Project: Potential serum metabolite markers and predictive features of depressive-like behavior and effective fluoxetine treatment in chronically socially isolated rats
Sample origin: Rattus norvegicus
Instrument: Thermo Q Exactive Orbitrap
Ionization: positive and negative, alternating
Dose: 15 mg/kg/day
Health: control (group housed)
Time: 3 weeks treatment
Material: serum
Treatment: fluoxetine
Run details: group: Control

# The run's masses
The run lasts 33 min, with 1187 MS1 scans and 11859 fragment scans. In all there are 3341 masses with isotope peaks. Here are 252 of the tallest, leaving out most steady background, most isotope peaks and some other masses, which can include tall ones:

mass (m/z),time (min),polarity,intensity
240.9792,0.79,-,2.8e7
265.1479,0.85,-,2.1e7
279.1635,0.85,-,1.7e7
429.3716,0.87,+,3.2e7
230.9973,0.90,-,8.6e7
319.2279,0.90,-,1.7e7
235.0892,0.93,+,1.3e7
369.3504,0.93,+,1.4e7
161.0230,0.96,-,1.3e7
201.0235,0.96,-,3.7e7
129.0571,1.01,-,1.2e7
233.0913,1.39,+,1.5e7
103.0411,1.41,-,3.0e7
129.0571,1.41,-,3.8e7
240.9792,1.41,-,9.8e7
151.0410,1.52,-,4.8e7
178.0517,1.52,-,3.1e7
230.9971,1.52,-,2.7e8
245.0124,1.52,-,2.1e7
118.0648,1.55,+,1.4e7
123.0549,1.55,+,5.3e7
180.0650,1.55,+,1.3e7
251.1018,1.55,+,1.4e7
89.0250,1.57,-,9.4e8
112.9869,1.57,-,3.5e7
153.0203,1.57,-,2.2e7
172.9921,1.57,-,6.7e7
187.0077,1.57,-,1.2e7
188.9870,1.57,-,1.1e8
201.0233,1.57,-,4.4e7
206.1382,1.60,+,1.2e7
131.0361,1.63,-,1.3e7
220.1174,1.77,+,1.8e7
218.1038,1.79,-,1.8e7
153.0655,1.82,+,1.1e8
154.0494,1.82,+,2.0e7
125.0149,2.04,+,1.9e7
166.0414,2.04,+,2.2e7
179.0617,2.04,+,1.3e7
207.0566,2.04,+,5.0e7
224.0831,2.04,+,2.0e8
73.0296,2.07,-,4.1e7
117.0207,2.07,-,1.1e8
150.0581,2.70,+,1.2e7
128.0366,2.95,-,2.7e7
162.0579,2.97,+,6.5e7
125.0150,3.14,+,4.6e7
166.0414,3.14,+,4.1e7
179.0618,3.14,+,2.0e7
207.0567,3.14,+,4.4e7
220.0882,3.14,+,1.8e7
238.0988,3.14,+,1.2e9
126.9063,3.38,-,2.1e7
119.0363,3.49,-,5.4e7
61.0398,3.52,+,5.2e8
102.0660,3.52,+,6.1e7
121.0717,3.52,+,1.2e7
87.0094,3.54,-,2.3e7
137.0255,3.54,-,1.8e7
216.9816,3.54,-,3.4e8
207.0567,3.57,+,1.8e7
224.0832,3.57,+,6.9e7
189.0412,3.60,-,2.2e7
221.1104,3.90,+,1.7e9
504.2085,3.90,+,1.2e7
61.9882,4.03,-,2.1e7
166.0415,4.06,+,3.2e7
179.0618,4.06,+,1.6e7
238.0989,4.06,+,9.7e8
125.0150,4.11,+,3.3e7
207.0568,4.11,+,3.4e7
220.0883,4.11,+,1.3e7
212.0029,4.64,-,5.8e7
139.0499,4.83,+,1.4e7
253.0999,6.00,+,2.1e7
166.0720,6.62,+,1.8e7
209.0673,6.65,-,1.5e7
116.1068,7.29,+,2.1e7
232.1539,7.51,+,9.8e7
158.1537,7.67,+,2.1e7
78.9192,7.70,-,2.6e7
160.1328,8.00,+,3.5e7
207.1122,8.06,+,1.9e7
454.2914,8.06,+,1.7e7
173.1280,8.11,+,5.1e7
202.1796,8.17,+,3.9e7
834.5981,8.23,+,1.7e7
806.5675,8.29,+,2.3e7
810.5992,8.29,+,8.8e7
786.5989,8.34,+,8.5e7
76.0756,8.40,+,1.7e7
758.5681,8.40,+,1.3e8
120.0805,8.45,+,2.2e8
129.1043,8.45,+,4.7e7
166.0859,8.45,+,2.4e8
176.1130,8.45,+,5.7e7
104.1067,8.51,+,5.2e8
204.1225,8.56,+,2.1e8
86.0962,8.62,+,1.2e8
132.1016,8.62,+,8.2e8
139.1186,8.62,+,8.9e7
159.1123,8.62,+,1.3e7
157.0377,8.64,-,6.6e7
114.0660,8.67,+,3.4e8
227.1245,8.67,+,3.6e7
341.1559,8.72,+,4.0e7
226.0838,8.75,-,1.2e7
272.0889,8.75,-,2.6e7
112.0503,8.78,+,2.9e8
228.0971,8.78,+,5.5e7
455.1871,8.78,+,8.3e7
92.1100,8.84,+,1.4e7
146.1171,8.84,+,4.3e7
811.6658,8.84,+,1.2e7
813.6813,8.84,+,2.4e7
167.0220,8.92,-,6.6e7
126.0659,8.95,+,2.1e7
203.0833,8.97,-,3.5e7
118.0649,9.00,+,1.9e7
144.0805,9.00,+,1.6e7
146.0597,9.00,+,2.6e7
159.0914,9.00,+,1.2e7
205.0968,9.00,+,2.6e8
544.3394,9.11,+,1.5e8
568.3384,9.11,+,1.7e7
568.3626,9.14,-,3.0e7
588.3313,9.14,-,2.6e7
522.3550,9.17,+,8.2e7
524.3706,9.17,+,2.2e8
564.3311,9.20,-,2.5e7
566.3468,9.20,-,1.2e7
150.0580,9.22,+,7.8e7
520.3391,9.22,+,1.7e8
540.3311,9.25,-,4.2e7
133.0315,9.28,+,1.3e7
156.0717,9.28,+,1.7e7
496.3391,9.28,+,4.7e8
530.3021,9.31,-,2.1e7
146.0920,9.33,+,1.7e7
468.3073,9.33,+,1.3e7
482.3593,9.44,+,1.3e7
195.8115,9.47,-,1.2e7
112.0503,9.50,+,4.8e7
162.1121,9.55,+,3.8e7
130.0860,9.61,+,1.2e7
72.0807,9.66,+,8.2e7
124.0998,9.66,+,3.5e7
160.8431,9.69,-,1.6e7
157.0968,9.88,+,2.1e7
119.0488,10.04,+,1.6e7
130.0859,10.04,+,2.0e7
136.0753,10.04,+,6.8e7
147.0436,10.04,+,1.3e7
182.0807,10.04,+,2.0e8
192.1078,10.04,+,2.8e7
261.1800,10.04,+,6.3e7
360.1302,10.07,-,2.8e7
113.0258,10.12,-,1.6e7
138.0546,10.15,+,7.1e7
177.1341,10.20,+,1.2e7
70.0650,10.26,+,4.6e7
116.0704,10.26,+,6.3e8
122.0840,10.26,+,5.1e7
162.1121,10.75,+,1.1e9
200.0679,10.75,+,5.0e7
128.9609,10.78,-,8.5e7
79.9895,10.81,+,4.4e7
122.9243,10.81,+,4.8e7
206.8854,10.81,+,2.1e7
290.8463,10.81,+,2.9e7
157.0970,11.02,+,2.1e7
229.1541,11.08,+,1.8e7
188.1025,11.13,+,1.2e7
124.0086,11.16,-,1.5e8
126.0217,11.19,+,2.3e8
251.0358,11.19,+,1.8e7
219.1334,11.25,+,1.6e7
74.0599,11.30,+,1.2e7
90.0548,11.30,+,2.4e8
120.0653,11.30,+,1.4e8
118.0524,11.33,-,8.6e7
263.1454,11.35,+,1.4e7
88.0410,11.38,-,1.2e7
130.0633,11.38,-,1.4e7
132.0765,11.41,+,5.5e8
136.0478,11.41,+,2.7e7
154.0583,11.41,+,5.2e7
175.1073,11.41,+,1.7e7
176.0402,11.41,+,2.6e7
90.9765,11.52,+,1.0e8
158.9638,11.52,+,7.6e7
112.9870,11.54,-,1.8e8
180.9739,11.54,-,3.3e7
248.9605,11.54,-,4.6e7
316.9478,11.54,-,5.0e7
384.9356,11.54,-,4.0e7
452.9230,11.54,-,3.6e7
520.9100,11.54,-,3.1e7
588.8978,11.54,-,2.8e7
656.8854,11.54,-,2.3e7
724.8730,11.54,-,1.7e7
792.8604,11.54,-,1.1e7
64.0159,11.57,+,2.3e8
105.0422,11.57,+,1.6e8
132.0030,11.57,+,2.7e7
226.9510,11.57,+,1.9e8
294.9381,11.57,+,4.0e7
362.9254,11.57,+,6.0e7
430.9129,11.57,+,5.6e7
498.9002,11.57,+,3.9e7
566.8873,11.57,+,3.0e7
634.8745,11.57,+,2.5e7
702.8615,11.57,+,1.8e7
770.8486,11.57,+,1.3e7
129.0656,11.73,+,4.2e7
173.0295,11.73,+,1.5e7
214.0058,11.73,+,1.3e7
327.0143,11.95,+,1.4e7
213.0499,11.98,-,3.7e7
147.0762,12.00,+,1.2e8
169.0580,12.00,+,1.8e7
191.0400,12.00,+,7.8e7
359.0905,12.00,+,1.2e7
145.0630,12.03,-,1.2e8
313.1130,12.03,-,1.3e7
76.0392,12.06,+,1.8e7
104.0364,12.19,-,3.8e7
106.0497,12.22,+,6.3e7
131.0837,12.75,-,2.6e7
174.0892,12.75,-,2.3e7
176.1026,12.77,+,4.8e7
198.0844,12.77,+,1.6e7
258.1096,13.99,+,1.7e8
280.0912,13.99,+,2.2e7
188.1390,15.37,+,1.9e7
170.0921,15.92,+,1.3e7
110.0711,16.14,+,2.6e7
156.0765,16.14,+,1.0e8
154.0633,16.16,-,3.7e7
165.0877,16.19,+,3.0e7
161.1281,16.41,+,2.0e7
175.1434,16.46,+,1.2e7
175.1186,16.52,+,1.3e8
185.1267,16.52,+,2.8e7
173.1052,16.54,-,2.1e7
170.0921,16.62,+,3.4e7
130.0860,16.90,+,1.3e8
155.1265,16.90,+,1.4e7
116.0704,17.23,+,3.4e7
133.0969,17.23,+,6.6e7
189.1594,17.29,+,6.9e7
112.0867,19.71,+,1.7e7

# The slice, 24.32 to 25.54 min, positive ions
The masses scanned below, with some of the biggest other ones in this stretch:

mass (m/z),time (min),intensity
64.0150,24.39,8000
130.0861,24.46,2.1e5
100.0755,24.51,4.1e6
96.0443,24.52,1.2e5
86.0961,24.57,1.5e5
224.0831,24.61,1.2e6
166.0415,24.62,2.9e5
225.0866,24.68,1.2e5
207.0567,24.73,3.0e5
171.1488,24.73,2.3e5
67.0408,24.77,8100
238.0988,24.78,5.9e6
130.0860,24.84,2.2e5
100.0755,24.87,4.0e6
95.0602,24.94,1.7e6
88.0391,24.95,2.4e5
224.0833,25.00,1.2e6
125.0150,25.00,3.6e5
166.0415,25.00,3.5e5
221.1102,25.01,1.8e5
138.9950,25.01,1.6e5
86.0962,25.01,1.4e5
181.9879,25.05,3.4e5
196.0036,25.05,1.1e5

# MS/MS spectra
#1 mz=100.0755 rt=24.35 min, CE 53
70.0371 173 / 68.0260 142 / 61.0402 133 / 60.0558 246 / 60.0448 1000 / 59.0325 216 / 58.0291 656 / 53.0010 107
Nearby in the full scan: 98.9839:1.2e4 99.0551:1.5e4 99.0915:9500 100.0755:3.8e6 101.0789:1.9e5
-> The ion is C5H10NO+. Estimated probability 1.00.
Fragment ions: m/z 60.0448 C2H6NO+; m/z 58.0291 C2H4NO+

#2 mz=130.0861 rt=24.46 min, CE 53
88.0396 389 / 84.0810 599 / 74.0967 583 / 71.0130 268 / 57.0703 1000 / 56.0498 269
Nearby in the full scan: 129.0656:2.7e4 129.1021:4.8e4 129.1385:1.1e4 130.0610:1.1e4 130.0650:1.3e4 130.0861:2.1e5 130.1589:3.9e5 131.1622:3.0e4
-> C6H12NO2+; most likely C6H11NO2 as [M+H]+. No structure assigned. Estimated probability 0.95.
Chance of each structure for C6H11NO2 [M+H]+: Pipecolic acid, O=C(O)C1CCCCN1 (0.16); 2-iminohexanoic acid, CCCCC(=N)C(=O)O (0.04); something else (0.80)
Fragment ions: m/z 88.0396 C3H6NO2+; m/z 84.0810 C5H10N+; m/z 74.0967 C4H12N+; m/z 71.0130 C3H3O2+; m/z 57.0703 C4H9+; m/z 56.0498 C3H6N+

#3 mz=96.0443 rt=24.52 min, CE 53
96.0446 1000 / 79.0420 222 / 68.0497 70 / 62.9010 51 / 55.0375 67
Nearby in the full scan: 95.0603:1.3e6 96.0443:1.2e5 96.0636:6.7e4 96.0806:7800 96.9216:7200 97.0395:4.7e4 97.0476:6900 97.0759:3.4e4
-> [M+H]+ of C5H5NO; best candidate, uncertain: Pyridine-N-oxide, [O-][n+]1ccccc1. Estimated probability 0.54.
Chance of each structure for C5H5NO [M+H]+: Pyridine-N-oxide, [O-][n+]1ccccc1 (0.54); N-cyclopenta-2,4-dien-1-ylidenehydroxylamine, ON=C1C=CC=C1 (0.10); something else (0.36)
Fragment ions: m/z 96.0446 C5H6NO+ (precursor); m/z 79.0420 C5H5N+•; m/z 68.0497 C4H6N+

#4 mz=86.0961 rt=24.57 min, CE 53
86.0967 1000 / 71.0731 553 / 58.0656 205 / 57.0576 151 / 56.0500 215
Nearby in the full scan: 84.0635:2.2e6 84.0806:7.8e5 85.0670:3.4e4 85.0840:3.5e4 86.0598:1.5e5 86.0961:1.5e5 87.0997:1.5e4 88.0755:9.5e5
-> The ion is C5H12N+. Estimated probability 1.00.
Fragment ions: m/z 86.0967 C5H12N+ (precursor); m/z 58.0656 C3H8N+; m/z 56.0500 C3H6N+

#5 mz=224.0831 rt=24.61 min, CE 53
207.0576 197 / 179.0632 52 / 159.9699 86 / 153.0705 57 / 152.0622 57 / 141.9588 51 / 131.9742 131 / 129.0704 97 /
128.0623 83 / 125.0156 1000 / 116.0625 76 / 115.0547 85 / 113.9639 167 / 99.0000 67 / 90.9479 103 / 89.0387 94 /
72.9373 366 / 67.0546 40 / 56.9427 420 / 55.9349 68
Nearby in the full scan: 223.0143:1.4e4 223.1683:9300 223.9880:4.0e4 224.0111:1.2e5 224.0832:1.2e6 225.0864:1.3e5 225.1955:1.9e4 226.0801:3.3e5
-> The ion is C12H15ClNO+. Estimated probability 1.00.
Fragment ions: m/z 207.0576 C12H12ClO+; m/z 179.0632 C11H12Cl+; m/z 129.0704 C10H9+; m/z 125.0156 C7H6Cl+; m/z 115.0547 C9H7+; m/z 99.0000 C5H4Cl+; m/z 89.0387 C7H5+

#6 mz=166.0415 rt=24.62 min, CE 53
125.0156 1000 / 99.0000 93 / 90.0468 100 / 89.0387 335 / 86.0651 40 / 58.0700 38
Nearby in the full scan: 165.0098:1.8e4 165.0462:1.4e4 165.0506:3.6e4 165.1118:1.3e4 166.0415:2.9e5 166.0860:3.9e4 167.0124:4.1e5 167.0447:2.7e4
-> The ion is C9H9ClN+. Estimated probability 0.99. Likely class: Benzene and substituted derivatives.
Fragment ions: m/z 125.0156 C7H6Cl+; m/z 99.0000 C5H4Cl+; m/z 90.0468 C7H6+•; m/z 89.0387 C7H5+

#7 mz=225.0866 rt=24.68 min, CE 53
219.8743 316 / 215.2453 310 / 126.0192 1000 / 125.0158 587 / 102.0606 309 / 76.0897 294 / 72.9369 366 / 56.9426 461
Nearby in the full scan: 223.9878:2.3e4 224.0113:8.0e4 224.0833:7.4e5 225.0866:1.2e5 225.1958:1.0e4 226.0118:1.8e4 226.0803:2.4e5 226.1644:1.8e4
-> The ion is C12H15ClNO+. What was isolated is the M+1 isotope of that ion.

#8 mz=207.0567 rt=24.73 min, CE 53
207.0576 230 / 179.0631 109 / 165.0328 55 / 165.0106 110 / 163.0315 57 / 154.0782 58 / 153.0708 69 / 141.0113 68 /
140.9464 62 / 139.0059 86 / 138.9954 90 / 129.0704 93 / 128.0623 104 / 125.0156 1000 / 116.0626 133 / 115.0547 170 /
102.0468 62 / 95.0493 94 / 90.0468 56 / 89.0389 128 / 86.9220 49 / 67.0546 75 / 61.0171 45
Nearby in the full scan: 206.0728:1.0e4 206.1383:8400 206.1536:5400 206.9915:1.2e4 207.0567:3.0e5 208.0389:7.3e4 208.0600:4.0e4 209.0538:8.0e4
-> The ion is C12H12ClO+. Estimated probability 0.99.
Fragment ions: m/z 207.0576 C12H12ClO+ (precursor); m/z 179.0631 C11H12Cl+; m/z 165.0106 C9H6ClO+; m/z 163.0315 C10H8Cl+; m/z 153.0708 C12H9+; m/z 141.0113 C7H6ClO+; m/z 138.9954 C7H4ClO+; m/z 129.0704 C10H9+; m/z 128.0623 C10H8+•; m/z 125.0156 C7H6Cl+; m/z 116.0626 C9H8+•; m/z 115.0547 C9H7+; m/z 95.0493 C6H7O+; m/z 89.0389 C7H5+; m/z 67.0546 C5H7+

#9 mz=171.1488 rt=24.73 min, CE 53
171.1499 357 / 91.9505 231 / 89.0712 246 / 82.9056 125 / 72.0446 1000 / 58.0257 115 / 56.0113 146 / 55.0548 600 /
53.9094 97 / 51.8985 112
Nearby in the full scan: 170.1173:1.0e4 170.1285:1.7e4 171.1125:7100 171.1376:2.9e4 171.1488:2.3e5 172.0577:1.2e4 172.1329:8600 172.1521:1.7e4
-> C9H19N2O+; most likely C9H18N2O as [M+H]+. No structure assigned. Estimated probability 0.93.
Chance of each structure for C9H18N2O [M+H]+: 3-Cyclohexyl-1,1-dimethylurea, CN(C)C(=O)NC1CCCCC1 (0.50); something else (0.50)
Fragment ions: m/z 171.1499 C9H19N2O+ (precursor); m/z 89.0712 C3H9N2O+; m/z 72.0446 C3H6NO+; m/z 55.0548 C4H7+

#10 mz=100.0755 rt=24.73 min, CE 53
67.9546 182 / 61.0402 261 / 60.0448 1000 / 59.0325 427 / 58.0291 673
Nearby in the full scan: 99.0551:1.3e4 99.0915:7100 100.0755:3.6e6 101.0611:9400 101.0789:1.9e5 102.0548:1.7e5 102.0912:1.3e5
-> The ion is C5H10NO+. Estimated probability 0.99.
Fragment ions: m/z 60.0448 C2H6NO+; m/z 58.0291 C2H4NO+

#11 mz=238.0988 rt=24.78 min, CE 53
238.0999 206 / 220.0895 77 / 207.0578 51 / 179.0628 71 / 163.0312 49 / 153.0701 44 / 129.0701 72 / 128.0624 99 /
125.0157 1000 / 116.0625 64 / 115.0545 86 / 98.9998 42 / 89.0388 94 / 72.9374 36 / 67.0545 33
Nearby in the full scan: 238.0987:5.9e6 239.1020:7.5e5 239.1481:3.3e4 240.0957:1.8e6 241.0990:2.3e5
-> [M+H]+ of Ketamine (C13H16ClNO); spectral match. CNC1(c2ccccc2Cl)CCCCC1=O.
Fragment ions: m/z 238.0999 C13H17ClNO+ (precursor); m/z 163.0312 C10H8Cl+; m/z 129.0701 C10H9+; m/z 125.0157 C7H6Cl+ chlorobenzyl; m/z 115.0545 C9H7+; m/z 98.9998 C5H4Cl+; m/z 89.0388 C7H5+; m/z 67.0545 C5H7+

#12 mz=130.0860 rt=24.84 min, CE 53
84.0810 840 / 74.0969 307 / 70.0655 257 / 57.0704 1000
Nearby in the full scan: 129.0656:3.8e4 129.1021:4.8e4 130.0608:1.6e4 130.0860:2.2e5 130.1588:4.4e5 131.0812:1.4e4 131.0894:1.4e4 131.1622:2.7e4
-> The ion is C6H12NO2+. Estimated probability 1.00.
Chance of each structure for C6H11NO2 [M+H]+: Pipecolic acid, O=C(O)C1CCCCN1 (0.34); something else (0.66)
Fragment ions: m/z 84.0810 C5H10N+; m/z 74.0969 C4H12N+; m/z 70.0655 C4H8N+; m/z 57.0704 C4H9+

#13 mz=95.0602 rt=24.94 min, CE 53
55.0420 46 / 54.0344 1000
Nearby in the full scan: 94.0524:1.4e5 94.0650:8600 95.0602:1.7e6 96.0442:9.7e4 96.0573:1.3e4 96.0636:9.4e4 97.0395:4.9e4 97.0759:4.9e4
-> The ion is C5H7N2+. Estimated probability 0.98.
Fragment ions: m/z 54.0344 C3H4N+

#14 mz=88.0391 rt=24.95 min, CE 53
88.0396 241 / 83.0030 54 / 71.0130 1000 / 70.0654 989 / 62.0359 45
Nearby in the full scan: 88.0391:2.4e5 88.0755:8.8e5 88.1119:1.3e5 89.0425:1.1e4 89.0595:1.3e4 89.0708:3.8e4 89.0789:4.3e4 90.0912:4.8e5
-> The ion is C3H6NO2+. Estimated probability 1.00.
Fragment ions: m/z 88.0396 C3H6NO2+ (precursor); m/z 71.0130 C3H3O2+

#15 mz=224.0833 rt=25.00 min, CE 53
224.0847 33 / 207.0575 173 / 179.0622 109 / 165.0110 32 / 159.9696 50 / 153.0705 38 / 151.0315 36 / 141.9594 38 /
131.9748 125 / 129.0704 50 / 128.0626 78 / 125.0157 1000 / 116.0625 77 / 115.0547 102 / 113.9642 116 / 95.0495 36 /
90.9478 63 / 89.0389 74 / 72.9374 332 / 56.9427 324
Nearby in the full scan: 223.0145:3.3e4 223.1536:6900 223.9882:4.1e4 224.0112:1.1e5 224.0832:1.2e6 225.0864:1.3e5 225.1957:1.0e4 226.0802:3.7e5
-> The ion is C12H15ClNO+. Estimated probability 1.00.
Fragment ions: m/z 224.0847 C12H15ClNO+ (precursor); m/z 207.0575 C12H12ClO+; m/z 179.0622 C11H12Cl+; m/z 129.0704 C10H9+; m/z 125.0157 C7H6Cl+; m/z 115.0547 C9H7+; m/z 89.0389 C7H5+

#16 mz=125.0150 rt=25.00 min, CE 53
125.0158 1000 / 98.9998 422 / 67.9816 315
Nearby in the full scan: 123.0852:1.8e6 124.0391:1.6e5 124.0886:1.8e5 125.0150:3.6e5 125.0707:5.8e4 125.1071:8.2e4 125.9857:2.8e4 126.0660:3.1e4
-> The ion is C7H6Cl+. May be an in-source fragment. Estimated probability 0.97.
Fragment ions: m/z 125.0158 C7H6Cl+ (precursor); m/z 98.9998 C5H4Cl+

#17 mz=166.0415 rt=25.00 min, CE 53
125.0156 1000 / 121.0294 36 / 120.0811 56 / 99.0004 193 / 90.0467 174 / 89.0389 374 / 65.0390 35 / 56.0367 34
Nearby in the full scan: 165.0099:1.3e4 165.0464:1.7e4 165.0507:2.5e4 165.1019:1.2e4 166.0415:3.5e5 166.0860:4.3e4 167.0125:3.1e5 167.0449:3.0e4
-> The ion is C9H9ClN+. Estimated probability 0.99. Likely class: Benzene and substituted derivatives.
Fragment ions: m/z 125.0156 C7H6Cl+; m/z 99.0004 C5H4Cl+; m/z 90.0467 C7H6+•; m/z 89.0389 C7H5+

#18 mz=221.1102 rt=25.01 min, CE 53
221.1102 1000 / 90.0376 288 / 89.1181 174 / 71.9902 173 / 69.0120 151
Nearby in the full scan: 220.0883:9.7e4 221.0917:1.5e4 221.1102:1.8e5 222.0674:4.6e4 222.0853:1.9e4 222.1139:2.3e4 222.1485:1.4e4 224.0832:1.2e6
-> [M+H]+ of C12H16N2S: Xylazine, Cc1cccc(C)c1NC1=NCCCS1. Estimated probability 0.96.
Chance of each structure for C12H16N2S [M+H]+: Xylazine, Cc1cccc(C)c1NC1=NCCCS1 (0.96); something else (0.04)
Fragment ions: m/z 221.1102 C12H17N2S+ (precursor); m/z 90.0376 C3H8NS+; m/z 71.9902 C2H2NS+

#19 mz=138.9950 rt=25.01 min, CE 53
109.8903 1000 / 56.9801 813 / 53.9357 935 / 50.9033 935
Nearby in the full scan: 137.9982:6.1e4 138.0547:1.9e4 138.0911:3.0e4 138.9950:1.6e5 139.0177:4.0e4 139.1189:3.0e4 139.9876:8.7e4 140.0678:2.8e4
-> Reads as inorganic or metal-containing ion. Estimated probability 0.65.

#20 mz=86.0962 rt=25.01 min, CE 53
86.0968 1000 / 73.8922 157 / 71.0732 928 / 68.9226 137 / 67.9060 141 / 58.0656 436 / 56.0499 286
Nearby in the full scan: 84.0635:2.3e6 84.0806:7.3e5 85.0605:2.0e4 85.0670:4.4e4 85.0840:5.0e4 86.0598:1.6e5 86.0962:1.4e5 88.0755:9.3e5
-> The ion is C5H12N+. Estimated probability 1.00.
Fragment ions: m/z 86.0968 C5H12N+ (precursor); m/z 58.0656 C3H8N+; m/z 56.0499 C3H6N+

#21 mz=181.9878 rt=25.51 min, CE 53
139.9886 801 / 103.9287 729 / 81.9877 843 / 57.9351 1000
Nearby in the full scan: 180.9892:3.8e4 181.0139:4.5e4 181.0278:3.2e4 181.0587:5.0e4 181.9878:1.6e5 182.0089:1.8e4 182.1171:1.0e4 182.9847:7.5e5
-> Reads as inorganic or metal-containing ion. Estimated probability 0.65.

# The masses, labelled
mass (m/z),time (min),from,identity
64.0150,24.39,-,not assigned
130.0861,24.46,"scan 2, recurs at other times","probably C6H11NO2 [M+H]+ (perhaps background, or a peak's tail)"
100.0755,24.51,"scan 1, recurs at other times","C5H10NO+ (perhaps background, or a peak's tail)"
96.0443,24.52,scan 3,"tentatively Pyridine-N-oxide, C5H5NO [M+H]+"
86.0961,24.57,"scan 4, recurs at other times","C5H12N+ (perhaps background, or a peak's tail)"
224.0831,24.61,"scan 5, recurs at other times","C12H15ClNO+ (perhaps background, or a peak's tail)"
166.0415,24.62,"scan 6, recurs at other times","C9H9ClN+ (perhaps background, or a peak's tail)"
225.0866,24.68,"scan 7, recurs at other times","perhaps an isotope peak of C12H15ClNO+ (perhaps background, or a peak's tail)"
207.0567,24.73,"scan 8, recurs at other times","C12H12ClO+ (perhaps background, or a peak's tail)"
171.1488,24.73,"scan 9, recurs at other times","probably C9H18N2O [M+H]+ (perhaps background, or a peak's tail)"
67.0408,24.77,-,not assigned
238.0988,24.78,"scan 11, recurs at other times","putatively Ketamine, C13H16ClNO [M+H]+ (perhaps background, or a peak's tail)"
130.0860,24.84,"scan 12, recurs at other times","C6H12NO2+ (perhaps background, or a peak's tail)"
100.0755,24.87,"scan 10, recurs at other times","C5H10NO+ (perhaps background, or a peak's tail)"
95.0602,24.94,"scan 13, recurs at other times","C5H7N2+ (perhaps background, or a peak's tail)"
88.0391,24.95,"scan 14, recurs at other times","C3H6NO2+ (perhaps background, or a peak's tail)"
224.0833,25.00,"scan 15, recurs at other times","C12H15ClNO+ (perhaps background, or a peak's tail)"
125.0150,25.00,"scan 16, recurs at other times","probably C7H6Cl+ (perhaps background, or a peak's tail)"
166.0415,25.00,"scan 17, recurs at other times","C9H9ClN+ (perhaps background, or a peak's tail)"
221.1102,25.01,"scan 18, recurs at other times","Xylazine, C12H16N2S [M+H]+ (perhaps background, or a peak's tail)"
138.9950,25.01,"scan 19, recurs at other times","probably an inorganic or metal-containing ion (perhaps background, or a peak's tail)"
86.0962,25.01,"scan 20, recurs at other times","C5H12N+ (perhaps background, or a peak's tail)"
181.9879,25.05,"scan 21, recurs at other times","probably an inorganic or metal-containing ion (perhaps background, or a peak's tail)"
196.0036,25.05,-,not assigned